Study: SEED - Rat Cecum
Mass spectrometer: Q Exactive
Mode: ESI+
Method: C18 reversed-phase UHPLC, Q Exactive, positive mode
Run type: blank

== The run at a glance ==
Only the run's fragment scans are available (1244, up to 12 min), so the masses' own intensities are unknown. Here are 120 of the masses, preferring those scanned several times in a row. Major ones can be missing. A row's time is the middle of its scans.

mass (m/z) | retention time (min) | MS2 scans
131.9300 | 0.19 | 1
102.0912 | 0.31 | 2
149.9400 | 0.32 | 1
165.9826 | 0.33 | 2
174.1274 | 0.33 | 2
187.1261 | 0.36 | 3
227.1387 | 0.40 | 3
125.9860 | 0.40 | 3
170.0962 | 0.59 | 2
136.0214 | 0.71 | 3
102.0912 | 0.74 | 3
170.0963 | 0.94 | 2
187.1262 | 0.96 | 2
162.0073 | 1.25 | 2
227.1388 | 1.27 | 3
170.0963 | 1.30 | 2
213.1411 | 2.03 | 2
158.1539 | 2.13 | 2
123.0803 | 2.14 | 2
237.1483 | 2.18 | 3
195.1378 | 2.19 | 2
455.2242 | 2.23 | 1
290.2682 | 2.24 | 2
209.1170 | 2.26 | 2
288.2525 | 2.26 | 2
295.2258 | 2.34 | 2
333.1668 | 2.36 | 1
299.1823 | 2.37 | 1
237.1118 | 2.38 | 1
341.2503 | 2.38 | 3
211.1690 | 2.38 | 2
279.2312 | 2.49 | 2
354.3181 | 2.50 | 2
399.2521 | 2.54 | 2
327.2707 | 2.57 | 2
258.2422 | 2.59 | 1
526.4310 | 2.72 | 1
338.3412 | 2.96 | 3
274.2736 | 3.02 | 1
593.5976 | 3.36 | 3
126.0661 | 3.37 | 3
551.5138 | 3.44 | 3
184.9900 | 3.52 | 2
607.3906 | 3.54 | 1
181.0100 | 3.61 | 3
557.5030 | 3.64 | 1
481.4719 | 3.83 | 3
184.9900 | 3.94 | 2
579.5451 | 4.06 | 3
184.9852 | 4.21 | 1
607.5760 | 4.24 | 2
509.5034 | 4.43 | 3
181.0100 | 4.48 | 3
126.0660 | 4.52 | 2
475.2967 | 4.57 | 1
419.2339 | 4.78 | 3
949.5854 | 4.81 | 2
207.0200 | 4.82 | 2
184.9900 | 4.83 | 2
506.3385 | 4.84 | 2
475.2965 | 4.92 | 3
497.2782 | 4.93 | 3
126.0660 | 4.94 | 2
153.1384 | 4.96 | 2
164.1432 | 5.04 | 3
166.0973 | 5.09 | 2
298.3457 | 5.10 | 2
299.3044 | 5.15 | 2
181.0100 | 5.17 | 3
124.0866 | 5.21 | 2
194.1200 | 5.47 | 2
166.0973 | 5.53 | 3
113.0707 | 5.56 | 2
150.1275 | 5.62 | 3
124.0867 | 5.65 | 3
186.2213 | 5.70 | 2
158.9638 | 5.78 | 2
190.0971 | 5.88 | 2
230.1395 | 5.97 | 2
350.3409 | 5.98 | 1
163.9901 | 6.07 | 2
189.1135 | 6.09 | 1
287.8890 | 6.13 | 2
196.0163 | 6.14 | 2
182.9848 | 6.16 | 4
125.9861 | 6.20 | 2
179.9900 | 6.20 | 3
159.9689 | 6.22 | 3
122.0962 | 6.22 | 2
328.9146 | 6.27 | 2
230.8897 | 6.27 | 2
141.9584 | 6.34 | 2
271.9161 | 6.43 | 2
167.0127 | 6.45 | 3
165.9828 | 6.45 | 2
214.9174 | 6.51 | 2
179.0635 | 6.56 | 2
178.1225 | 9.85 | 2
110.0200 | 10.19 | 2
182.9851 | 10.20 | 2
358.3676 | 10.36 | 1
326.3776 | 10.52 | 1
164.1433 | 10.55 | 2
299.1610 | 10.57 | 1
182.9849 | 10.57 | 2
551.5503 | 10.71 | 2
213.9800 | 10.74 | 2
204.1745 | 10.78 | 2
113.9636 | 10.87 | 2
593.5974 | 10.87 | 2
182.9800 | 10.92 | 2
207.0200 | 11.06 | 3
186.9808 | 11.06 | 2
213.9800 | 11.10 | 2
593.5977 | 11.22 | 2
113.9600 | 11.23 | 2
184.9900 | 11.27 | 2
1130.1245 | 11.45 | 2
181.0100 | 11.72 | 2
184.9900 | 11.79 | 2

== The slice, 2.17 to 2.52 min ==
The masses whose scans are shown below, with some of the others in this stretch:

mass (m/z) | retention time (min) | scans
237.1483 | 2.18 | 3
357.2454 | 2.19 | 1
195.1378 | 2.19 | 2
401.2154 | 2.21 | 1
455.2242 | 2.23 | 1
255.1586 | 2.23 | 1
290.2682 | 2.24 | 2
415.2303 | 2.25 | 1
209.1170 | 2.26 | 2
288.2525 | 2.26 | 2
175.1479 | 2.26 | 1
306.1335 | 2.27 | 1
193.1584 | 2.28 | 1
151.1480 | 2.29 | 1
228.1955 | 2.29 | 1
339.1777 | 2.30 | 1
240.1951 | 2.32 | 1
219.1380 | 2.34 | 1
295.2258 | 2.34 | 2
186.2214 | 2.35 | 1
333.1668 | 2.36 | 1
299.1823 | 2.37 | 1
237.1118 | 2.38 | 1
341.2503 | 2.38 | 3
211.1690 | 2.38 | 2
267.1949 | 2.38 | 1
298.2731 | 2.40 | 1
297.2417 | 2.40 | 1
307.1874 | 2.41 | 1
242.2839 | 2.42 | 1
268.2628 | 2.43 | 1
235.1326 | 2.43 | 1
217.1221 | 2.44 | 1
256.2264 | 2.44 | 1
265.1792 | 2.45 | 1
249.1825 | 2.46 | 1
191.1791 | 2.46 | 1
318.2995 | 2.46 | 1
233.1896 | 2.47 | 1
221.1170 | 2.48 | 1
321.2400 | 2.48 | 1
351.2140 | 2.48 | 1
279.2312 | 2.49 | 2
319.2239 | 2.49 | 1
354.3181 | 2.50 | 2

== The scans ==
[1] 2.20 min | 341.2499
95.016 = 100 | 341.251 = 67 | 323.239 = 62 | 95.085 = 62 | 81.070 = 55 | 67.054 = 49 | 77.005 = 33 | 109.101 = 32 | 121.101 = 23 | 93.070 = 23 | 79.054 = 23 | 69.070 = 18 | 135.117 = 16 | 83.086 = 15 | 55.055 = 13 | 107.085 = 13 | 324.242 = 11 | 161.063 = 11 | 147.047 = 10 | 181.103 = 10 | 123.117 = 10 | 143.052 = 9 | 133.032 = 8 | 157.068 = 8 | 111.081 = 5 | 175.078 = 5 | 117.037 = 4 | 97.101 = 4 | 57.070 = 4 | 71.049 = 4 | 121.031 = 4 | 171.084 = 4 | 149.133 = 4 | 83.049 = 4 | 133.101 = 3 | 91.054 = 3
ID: Formula only (level 4): ion C20H37O2S+; adduct uncertain.
Peak formulas, by exact mass:
55.055 C4H7+
57.070 C4H9+
67.054 C5H7+
69.070 C5H9+
71.049 C4H7O+
77.005 C2H5OS+
79.054 C6H7+
81.070 C6H9+
83.086 C6H11+
93.070 C7H9+
95.016 C2H7O2S+
95.085 C7H11+
97.101 C7H13+
107.085 C8H11+
109.101 C8H13+
111.081 C7H11O+
117.037 C5H9OS+
121.031 C4H9O2S+
121.101 C9H13+
123.117 C9H15+
133.032 C5H9O2S+
135.117 C10H15+
143.052 C7H11OS+
147.047 C6H11O2S+
157.068 C8H13OS+
161.063 C7H13O2S+
175.078 C8H15O2S+
323.239 C20H35OS+ loss of H2O
341.251 C20H37O2S+ (precursor)

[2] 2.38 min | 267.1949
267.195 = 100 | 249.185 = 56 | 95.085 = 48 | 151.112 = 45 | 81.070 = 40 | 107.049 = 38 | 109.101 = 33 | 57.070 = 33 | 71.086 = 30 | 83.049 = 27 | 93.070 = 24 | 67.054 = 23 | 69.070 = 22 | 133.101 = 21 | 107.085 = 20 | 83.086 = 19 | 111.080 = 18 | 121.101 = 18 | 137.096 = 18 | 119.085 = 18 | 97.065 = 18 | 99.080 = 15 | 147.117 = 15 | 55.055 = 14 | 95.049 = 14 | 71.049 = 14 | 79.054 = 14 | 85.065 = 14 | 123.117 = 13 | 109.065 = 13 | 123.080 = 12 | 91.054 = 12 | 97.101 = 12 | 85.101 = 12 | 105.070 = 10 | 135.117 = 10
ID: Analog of FA 18:3;O; mass difference -28.0313, -C2H4. So [M+H]+ of C16H26O3. Reads as C2H4 fewer (chain two carbons shorter). The formula is firmer than the structure.
Peak formulas, by exact mass:
55.055 C4H7+
57.070 C4H9+
67.054 C5H7+
69.070 C5H9+
71.049 C4H7O+
71.086 C5H11+
79.054 C6H7+
81.070 C6H9+
83.049 C5H7O+
83.086 C6H11+
85.065 C5H9O+
85.101 C6H13+
91.054 C7H7+
93.070 C7H9+
95.049 C6H7O+
95.085 C7H11+
97.065 C6H9O+
97.101 C7H13+
99.080 C6H11O+
105.070 C8H9+
107.049 C7H7O+
107.085 C8H11+
109.065 C7H9O+
109.101 C8H13+
119.085 C9H11+
121.101 C9H13+
123.080 C8H11O+
123.117 C9H15+
133.101 C10H13+
135.117 C10H15+
137.096 C9H13O+
147.117 C11H15+
151.112 C10H15O+
249.185 C16H25O2+ loss of H2O
267.195 C16H27O3+ (precursor)

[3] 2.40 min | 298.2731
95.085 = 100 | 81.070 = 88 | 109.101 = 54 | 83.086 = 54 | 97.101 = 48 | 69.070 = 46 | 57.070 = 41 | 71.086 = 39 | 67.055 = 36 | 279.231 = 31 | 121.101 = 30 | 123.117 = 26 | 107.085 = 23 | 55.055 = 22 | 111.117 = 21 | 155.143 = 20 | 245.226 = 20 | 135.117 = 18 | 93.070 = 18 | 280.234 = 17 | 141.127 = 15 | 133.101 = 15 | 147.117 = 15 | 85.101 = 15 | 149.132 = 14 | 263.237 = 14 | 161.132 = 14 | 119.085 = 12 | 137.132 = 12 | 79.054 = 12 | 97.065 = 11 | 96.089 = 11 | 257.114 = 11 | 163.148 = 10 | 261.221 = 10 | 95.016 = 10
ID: Ion formula C18H36NO2+; adduct and structure open. (p = 1.00).
Peak formulas, by exact mass:
55.055 C4H7+
57.070 C4H9+
67.055 C5H7+
69.070 C5H9+
71.086 C5H11+
79.054 C6H7+
81.070 C6H9+
83.086 C6H11+
85.101 C6H13+
93.070 C7H9+
95.085 C7H11+
97.065 C6H9O+
97.101 C7H13+
107.085 C8H11+
109.101 C8H13+
111.117 C8H15+
119.085 C9H11+
121.101 C9H13+
123.117 C9H15+
133.101 C10H13+
135.117 C10H15+
137.132 C10H17+
141.127 C9H17O+
147.117 C11H15+
149.132 C11H17+
155.143 C10H19O+
161.132 C12H17+
163.148 C12H19+
245.226 C18H29+ loss of 2 H2O + NH3
263.237 C18H31O+ loss of H2O + NH3

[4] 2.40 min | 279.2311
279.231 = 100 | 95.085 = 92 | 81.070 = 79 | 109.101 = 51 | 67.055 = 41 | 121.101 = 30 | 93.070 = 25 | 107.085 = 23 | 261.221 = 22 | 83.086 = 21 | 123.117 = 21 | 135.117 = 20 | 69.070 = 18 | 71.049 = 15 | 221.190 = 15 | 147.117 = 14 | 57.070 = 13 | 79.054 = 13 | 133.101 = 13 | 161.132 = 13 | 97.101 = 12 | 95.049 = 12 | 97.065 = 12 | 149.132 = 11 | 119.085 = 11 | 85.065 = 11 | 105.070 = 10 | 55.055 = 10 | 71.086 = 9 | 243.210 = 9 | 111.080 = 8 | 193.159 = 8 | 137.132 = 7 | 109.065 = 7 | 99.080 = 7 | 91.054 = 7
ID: Ion formula C18H31O2+; adduct and structure open. (p = 1.00).
Peak formulas, by exact mass:
55.055 C4H7+
57.070 C4H9+
67.055 C5H7+
69.070 C5H9+
71.049 C4H7O+
71.086 C5H11+
79.054 C6H7+
81.070 C6H9+
83.086 C6H11+
85.065 C5H9O+
91.054 C7H7+
93.070 C7H9+
95.049 C6H7O+
95.085 C7H11+
97.065 C6H9O+
97.101 C7H13+
99.080 C6H11O+
105.070 C8H9+
107.085 C8H11+
109.065 C7H9O+
109.101 C8H13+
111.080 C7H11O+
119.085 C9H11+
121.101 C9H13+
123.117 C9H15+
133.101 C10H13+
135.117 C10H15+
137.132 C10H17+
147.117 C11H15+
149.132 C11H17+
161.132 C12H17+
193.159 C13H21O+ loss of C5H10O
221.190 C15H25O+ loss of C3H6O
243.210 C18H27+ loss of 2 H2O
261.221 C18H29O+ loss of H2O
279.231 C18H31O2+ (precursor)

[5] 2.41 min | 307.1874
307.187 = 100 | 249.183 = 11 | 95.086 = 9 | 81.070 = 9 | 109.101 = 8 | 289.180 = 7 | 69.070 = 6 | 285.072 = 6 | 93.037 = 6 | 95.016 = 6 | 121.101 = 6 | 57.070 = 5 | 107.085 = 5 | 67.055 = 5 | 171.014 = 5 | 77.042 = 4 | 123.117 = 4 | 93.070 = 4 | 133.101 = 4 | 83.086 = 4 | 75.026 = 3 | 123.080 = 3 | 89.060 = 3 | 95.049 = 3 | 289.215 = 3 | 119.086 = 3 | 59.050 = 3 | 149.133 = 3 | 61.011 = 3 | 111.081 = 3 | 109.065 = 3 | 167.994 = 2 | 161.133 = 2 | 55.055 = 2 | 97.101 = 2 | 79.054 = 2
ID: Ion formula probably C16H28NaO4+. This scan alone may not settle the call. (p = 0.72).
Peak formulas, by exact mass:
55.055 C4H7+
57.070 C4H9+
59.050 C3H7O+
67.055 C5H7+
69.070 C5H9+
79.054 C6H7+
81.070 C6H9+
83.086 C6H11+
93.070 C7H9+
95.049 C6H7O+
95.086 C7H11+
97.101 C7H13+
107.085 C8H11+
109.065 C7H9O+
109.101 C8H13+
111.081 C7H11O+
119.086 C9H11+
121.101 C9H13+
123.080 C8H11O+
123.117 C9H15+
133.101 C10H13+
149.133 C11H17+
161.133 C12H17+
249.183 C14H26NaO2+ loss of C2H2O2
307.187 C16H28NaO4+ (precursor)

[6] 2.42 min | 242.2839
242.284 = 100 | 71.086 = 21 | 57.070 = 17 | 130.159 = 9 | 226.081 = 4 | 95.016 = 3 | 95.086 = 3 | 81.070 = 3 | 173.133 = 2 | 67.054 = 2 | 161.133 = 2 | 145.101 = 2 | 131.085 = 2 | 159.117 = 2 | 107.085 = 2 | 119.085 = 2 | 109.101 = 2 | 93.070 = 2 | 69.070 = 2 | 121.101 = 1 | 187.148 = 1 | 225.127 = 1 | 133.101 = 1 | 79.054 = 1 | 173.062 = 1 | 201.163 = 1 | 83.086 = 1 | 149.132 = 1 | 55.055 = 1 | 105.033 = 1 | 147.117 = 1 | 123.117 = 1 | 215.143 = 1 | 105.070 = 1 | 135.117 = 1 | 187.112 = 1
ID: Ion formula C16H36N+; adduct and structure open. (p = 1.00). Likely class: Organonitrogen compounds.
Peak formulas, by exact mass:
55.055 C4H7+
57.070 C4H9+
69.070 C5H9+
71.086 C5H11+
83.086 C6H11+
130.159 C8H20N+
242.284 C16H36N+ (precursor)

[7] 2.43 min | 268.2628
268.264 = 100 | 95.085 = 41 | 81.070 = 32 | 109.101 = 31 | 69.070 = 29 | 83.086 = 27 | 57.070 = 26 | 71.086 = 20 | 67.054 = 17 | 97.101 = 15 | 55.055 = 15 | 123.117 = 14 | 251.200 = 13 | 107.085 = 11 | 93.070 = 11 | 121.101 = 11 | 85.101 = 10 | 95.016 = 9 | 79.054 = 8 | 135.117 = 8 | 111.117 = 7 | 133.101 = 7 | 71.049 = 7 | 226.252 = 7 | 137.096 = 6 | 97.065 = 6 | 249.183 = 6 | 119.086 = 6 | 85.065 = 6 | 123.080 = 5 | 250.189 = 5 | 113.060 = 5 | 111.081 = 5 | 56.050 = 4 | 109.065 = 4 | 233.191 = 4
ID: Ion formula C17H34NO+; adduct and structure open. (p = 0.99).
Peak formulas, by exact mass:
55.055 C4H7+
56.050 C3H6N+
57.070 C4H9+
67.054 C5H7+
69.070 C5H9+
71.049 C4H7O+
71.086 C5H11+
79.054 C6H7+
81.070 C6H9+
83.086 C6H11+
85.065 C5H9O+
85.101 C6H13+
93.070 C7H9+
95.085 C7H11+
97.065 C6H9O+
97.101 C7H13+
107.085 C8H11+
109.065 C7H9O+
109.101 C8H13+
111.081 C7H11O+
111.117 C8H15+
119.086 C9H11+
121.101 C9H13+
123.080 C8H11O+
123.117 C9H15+
133.101 C10H13+
135.117 C10H15+
137.096 C9H13O+
226.252 C15H32N+ loss of C2H2O
268.264 C17H34NO+ (precursor)

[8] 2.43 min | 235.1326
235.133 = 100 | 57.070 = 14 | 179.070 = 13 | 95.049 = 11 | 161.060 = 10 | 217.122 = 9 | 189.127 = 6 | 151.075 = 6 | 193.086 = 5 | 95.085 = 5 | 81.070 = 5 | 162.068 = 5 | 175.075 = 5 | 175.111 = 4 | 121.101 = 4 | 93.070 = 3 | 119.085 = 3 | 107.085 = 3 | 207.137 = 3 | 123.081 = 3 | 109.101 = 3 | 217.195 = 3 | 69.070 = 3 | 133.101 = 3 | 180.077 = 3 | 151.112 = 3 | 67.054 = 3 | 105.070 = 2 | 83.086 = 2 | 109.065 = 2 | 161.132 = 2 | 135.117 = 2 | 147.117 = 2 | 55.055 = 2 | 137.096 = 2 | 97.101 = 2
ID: Ion formula C14H19O3+; adduct and structure open. (p = 1.00).
Peak formulas, by exact mass:
55.055 C4H7+
57.070 C4H9+
67.054 C5H7+
69.070 C5H9+
81.070 C6H9+
83.086 C6H11+
93.070 C7H9+
95.049 C6H7O+
95.085 C7H11+
97.101 C7H13+
105.070 C8H9+
107.085 C8H11+
109.065 C7H9O+
109.101 C8H13+
119.085 C9H11+
121.101 C9H13+
123.081 C8H11O+
133.101 C10H13+
135.117 C10H15+
137.096 C9H13O+ loss of C5H6O2
147.117 C11H15+ loss of C3H4O3
151.075 C9H11O2+ loss of C5H8O
151.112 C10H15O+ loss of C4H4O2
161.060 C10H9O2+ loss of C4H10O
161.132 C12H17+ loss of C2H2O3
162.068 C10H10O2+•
175.075 C11H11O2+ loss of C3H8O
175.111 C12H15O+ loss of C2H4O2
179.070 C10H11O3+ loss of C4H8
180.077 C10H12O3+•
189.127 C13H17O+ loss of CH2O2
193.086 C11H13O3+ loss of C3H6
207.137 C13H19O2+ loss of CO
217.122 C14H17O2+ loss of H2O
235.133 C14H19O3+ (precursor)

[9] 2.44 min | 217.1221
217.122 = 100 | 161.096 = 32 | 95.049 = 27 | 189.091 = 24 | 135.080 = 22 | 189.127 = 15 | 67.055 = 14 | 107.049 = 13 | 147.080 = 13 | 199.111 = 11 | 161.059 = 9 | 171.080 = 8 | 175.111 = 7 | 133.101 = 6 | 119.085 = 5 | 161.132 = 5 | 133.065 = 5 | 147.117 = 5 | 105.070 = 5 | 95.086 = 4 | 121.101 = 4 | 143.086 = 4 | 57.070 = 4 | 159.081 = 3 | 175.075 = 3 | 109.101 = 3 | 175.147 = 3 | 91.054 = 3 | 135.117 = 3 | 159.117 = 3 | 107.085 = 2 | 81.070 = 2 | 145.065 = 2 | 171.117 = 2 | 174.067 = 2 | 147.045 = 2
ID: Ion formula C14H17O2+; adduct and structure open. (p = 0.99).
Peak formulas, by exact mass:
57.070 C4H9+
67.055 C5H7+
81.070 C6H9+
91.054 C7H7+
95.049 C6H7O+
95.086 C7H11+
105.070 C8H9+
107.049 C7H7O+
107.085 C8H11+
109.101 C8H13+
119.085 C9H11+ loss of C5H6O2
121.101 C9H13+ loss of C5H4O2
133.065 C9H9O+ loss of C5H8O
133.101 C10H13+ loss of C4H4O2
135.080 C9H11O+ loss of C5H6O
135.117 C10H15+ loss of C4H2O2
143.086 C11H11+ loss of C3H6O2
145.065 C10H9O+ loss of C4H8O
147.045 C9H7O2+ loss of C5H10
147.080 C10H11O+ loss of C4H6O
147.117 C11H15+ loss of C3H2O2
159.081 C11H11O+ loss of C3H6O
159.117 C12H15+ loss of C2H2O2
161.059 C10H9O2+ loss of C4H8
161.096 C11H13O+ loss of C3H4O
161.132 C12H17+ loss of C2O2
171.080 C12H11O+ loss of C2H6O
171.117 C13H15+ loss of CH2O2
175.075 C11H11O2+ loss of C3H6
175.111 C12H15O+ loss of C2H2O
189.091 C12H13O2+ loss of C2H4
189.127 C13H17O+ loss of CO
199.111 C14H15O+ loss of H2O
217.122 C14H17O2+ (precursor)

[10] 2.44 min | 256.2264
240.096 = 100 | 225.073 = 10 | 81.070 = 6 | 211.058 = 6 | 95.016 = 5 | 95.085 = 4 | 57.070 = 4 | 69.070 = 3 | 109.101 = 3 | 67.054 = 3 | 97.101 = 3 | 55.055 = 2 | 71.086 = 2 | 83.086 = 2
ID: Ion C15H30NO2+, likely [M+NH4]+ of C15H26O2; structure open. Some main peaks are unassigned, so the spectrum may be mixed.

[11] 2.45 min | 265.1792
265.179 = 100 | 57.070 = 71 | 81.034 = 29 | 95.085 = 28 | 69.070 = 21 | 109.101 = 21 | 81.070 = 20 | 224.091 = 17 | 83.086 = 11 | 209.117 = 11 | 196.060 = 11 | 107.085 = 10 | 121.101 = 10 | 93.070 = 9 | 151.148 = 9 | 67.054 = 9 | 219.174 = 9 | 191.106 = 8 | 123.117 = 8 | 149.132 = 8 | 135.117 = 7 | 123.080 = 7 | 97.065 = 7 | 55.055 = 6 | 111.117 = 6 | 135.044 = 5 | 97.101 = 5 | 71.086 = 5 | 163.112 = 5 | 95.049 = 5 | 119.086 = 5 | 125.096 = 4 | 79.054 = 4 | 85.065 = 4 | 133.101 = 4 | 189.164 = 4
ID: Ion formula C16H25O3+; adduct and structure open. (p = 1.00).
Peak formulas, by exact mass:
55.055 C4H7+
57.070 C4H9+
67.054 C5H7+
69.070 C5H9+
71.086 C5H11+
79.054 C6H7+
81.034 C5H5O+
81.070 C6H9+
83.086 C6H11+
85.065 C5H9O+
93.070 C7H9+
95.049 C6H7O+
95.085 C7H11+
97.065 C6H9O+
97.101 C7H13+
107.085 C8H11+
109.101 C8H13+
111.117 C8H15+
119.086 C9H11+
121.101 C9H13+
123.080 C8H11O+
123.117 C9H15+
125.096 C8H13O+
133.101 C10H13+
135.044 C8H7O2+
135.117 C10H15+
149.132 C11H17+
151.148 C11H19+
163.112 C11H15O+
189.164 C14H21+ loss of C2H4O3
191.106 C12H15O2+ loss of C4H10O
209.117 C12H17O3+ loss of C4H8
219.174 C15H23O+ loss of CH2O2
265.179 C16H25O3+ (precursor)

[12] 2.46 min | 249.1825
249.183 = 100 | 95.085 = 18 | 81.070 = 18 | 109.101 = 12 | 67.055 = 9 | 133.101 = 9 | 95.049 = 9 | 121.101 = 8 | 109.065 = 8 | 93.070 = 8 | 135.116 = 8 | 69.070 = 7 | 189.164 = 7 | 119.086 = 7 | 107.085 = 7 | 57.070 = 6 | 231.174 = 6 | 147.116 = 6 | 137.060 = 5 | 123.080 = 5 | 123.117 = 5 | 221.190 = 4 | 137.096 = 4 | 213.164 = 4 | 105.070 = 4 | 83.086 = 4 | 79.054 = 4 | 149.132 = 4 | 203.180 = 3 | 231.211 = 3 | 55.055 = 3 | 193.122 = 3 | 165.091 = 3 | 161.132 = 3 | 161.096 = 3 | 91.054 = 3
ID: Ion C14H26NaO2+, likely [M+Na]+ of C14H26O2; structure open. This ion alone may not settle the call. (p = 0.88).
Peak formulas, by exact mass:
55.055 C4H7+
57.070 C4H9+
67.055 C5H7+
69.070 C5H9+
79.054 C6H7+
81.070 C6H9+
83.086 C6H11+
91.054 C7H7+
93.070 C7H9+
95.049 C6H7O+
95.085 C7H11+
105.070 C8H9+
107.085 C8H11+
109.065 C7H9O+
109.101 C8H13+
119.086 C9H11+
121.101 C9H13+
123.080 C8H11O+
123.117 C9H15+
133.101 C10H13+
135.116 C10H15+
137.096 C9H13O+
147.116 C11H15+
149.132 C11H17+
161.132 C12H17+
189.164 C14H21+
249.183 C14H26NaO2+ (precursor)

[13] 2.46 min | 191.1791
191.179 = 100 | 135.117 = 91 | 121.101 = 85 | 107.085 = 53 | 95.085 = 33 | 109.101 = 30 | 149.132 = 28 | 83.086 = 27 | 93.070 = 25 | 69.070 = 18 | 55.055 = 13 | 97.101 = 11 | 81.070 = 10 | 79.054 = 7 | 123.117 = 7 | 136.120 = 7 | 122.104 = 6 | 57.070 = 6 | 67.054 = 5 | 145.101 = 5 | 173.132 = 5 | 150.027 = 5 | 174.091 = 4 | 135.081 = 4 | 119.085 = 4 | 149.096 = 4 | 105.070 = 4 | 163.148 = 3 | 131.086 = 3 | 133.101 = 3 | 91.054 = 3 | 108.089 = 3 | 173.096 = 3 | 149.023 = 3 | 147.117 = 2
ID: Appears at about the same time as scan 12, and the two masses fit one molecule, C14H26O2, as [M+Na]+ there and [M+H-2H2O]+ here. That would make the ion C14H23+.
Peak formulas, by exact mass:
55.055 C4H7+
57.070 C4H9+
67.054 C5H7+
69.070 C5H9+
79.054 C6H7+
81.070 C6H9+
83.086 C6H11+
93.070 C7H9+ loss of C7H14
95.085 C7H11+ loss of C7H12
97.101 C7H13+ loss of C7H10
107.085 C8H11+ loss of C6H12
109.101 C8H13+ loss of C6H10
119.085 C9H11+ loss of C5H12
121.101 C9H13+ loss of C5H10
123.117 C9H15+ loss of C5H8
135.117 C10H15+ loss of C4H8
149.132 C11H17+ loss of C3H6
191.179 C14H23+ (precursor)

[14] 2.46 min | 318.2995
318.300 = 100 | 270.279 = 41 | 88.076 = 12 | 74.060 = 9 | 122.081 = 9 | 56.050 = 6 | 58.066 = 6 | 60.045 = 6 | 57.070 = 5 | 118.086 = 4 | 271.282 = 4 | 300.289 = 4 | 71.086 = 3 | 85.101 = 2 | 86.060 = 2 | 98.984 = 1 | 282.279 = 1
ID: Ion formula C18H40NO3+; adduct and structure open. (p = 0.98). Likely class: Organonitrogen compounds.
Peak formulas, by exact mass:
56.050 C3H6N+
57.070 C4H9+
58.066 C3H8N+
60.045 C2H6NO+
71.086 C5H11+
74.060 C3H8NO+
85.101 C6H13+
86.060 C4H8NO+
88.076 C4H10NO+
118.086 C5H12NO2+
122.081 C4H12NO3+
270.279 C17H36NO+ loss of CH4O2
300.289 C18H38NO2+ loss of H2O
318.300 C18H40NO3+ (precursor)

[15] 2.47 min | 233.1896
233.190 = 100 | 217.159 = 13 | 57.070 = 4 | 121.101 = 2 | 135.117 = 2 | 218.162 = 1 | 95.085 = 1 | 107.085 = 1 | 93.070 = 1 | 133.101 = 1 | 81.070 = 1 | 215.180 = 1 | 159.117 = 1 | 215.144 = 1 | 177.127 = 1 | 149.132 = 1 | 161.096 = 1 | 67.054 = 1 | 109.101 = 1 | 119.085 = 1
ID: Ion formula C16H25O+; adduct and structure open. (p = 0.99).
Peak formulas, by exact mass:
57.070 C4H9+
67.054 C5H7+
81.070 C6H9+
93.070 C7H9+
95.085 C7H11+
107.085 C8H11+
109.101 C8H13+
119.085 C9H11+
121.101 C9H13+
133.101 C10H13+
135.117 C10H15+ loss of C6H10O
149.132 C11H17+ loss of C5H8O
159.117 C12H15+ loss of C4H10O
161.096 C11H13O+ loss of C5H12
177.127 C12H17O+ loss of C4H8
215.180 C16H23+ loss of H2O
217.159 C15H21O+ loss of CH4
233.190 C16H25O+ (precursor)

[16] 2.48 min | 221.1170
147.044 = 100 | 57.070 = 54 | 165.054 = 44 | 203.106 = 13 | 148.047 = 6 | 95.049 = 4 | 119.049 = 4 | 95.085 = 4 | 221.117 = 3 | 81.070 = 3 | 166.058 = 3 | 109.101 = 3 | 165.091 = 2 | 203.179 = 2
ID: Ion formula C13H17O3+; adduct and structure open. (p = 1.00). Likely class: Cinnamic acids and derivatives.
Peak formulas, by exact mass:
57.070 C4H9+
95.049 C6H7O+
147.044 C9H7O2+ loss of C4H10O
165.054 C9H9O3+ loss of C4H8
203.106 C13H15O2+ loss of H2O
221.117 C13H17O3+ (precursor)

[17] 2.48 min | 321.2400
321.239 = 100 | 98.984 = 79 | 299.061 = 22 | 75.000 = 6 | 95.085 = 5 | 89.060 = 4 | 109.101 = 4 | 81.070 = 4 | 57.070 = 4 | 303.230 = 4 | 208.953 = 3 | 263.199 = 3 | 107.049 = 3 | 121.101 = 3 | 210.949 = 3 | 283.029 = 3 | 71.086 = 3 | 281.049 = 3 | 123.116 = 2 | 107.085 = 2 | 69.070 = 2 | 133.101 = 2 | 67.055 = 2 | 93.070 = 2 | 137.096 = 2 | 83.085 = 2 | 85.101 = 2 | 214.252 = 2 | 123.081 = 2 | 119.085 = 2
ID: Reads as siloxane background ion. This scan alone may not settle the call. (p = 0.93)

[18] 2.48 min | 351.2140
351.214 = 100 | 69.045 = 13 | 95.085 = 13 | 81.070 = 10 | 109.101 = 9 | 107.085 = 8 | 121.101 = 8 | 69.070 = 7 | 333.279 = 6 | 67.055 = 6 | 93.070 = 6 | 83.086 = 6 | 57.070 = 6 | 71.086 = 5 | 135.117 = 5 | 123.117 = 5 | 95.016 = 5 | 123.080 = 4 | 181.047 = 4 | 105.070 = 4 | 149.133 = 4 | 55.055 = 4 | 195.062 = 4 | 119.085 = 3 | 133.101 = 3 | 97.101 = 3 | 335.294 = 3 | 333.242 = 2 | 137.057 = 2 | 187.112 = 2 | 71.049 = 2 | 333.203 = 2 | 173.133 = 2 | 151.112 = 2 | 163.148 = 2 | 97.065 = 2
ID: Ion formula probably C18H32NaO5+. (p = 0.72).
Peak formulas, by exact mass:
55.055 C4H7+
57.070 C4H9+
67.055 C5H7+
69.070 C5H9+
71.086 C5H11+
81.070 C6H9+
83.086 C6H11+
93.070 C7H9+
95.085 C7H11+
97.065 C6H9O+
97.101 C7H13+
105.070 C8H9+
107.085 C8H11+
109.101 C8H13+
119.085 C9H11+
121.101 C9H13+
123.080 C8H11O+
123.117 C9H15+
133.101 C10H13+
135.117 C10H15+
137.057 C6H10NaO2+
149.133 C11H17+
151.112 C10H15O+
163.148 C12H19+
173.133 C13H17+
181.047 C7H10NaO4+
187.112 C13H15O+
195.062 C8H12NaO4+
333.203 C18H30NaO4+ loss of H2O
351.214 C18H32NaO5+ (precursor)

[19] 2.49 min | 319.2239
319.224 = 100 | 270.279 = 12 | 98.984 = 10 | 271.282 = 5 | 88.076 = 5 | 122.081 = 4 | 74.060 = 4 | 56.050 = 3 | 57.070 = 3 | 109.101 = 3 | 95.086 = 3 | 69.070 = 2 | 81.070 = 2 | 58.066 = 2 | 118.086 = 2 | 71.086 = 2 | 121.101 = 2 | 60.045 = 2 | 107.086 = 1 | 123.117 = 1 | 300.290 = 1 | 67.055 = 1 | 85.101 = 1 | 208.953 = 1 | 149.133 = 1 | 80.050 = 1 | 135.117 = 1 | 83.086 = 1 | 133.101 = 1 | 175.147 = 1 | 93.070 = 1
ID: Ion formula C18H32NaO3+; adduct and structure open. This ion alone may not settle the call.

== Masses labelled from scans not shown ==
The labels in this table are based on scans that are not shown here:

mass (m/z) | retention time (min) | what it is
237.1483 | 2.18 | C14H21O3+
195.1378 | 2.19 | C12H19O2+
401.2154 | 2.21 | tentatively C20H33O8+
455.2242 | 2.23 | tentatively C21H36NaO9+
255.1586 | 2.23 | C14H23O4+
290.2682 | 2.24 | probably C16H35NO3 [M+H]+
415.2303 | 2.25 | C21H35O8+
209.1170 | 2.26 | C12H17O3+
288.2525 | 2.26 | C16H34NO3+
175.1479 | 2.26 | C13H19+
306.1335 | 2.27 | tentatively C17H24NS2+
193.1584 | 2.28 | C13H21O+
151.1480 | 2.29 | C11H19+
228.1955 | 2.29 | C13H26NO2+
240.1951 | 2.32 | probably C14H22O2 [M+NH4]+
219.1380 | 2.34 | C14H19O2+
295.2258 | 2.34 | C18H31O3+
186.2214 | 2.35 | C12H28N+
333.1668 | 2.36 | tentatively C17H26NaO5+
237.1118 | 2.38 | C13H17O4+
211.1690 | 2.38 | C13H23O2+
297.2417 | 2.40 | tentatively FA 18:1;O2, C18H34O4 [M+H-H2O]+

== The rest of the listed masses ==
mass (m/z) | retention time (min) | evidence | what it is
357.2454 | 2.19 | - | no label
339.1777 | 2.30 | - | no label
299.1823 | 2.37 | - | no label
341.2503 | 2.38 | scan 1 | C20H37O2S+
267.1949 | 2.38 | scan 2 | probably C16H26O3 [M+H]+
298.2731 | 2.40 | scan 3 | C18H36NO2+
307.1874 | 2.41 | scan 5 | tentatively C16H28NaO4+
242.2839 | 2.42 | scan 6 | C16H36N+
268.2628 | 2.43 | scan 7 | C17H34NO+
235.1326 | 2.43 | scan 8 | C14H19O3+
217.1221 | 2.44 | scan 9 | C14H17O2+
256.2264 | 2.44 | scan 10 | probably C15H26O2 [M+NH4]+ (the spectrum may be mixed)
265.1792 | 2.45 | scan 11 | C16H25O3+
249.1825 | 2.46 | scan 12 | probably C14H26O2 [M+Na]+
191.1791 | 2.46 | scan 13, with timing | probably [M+H-2H2O]+ of the molecule that gives 249.1825 (C14H26O2)
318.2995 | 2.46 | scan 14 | C18H40NO3+
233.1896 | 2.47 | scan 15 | C16H25O+
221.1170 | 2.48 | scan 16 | C13H17O3+
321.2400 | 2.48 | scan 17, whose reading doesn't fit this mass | no label
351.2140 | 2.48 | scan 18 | tentatively C18H32NaO5+
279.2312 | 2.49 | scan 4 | C18H31O2+
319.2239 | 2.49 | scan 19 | probably C18H32NaO3+
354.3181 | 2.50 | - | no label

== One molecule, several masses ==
- At 2.46 min, 2 masses probably come from one molecule, C14H26O2: 249.1825 [M+Na]+ and 191.1791 [M+H-2H2O]+.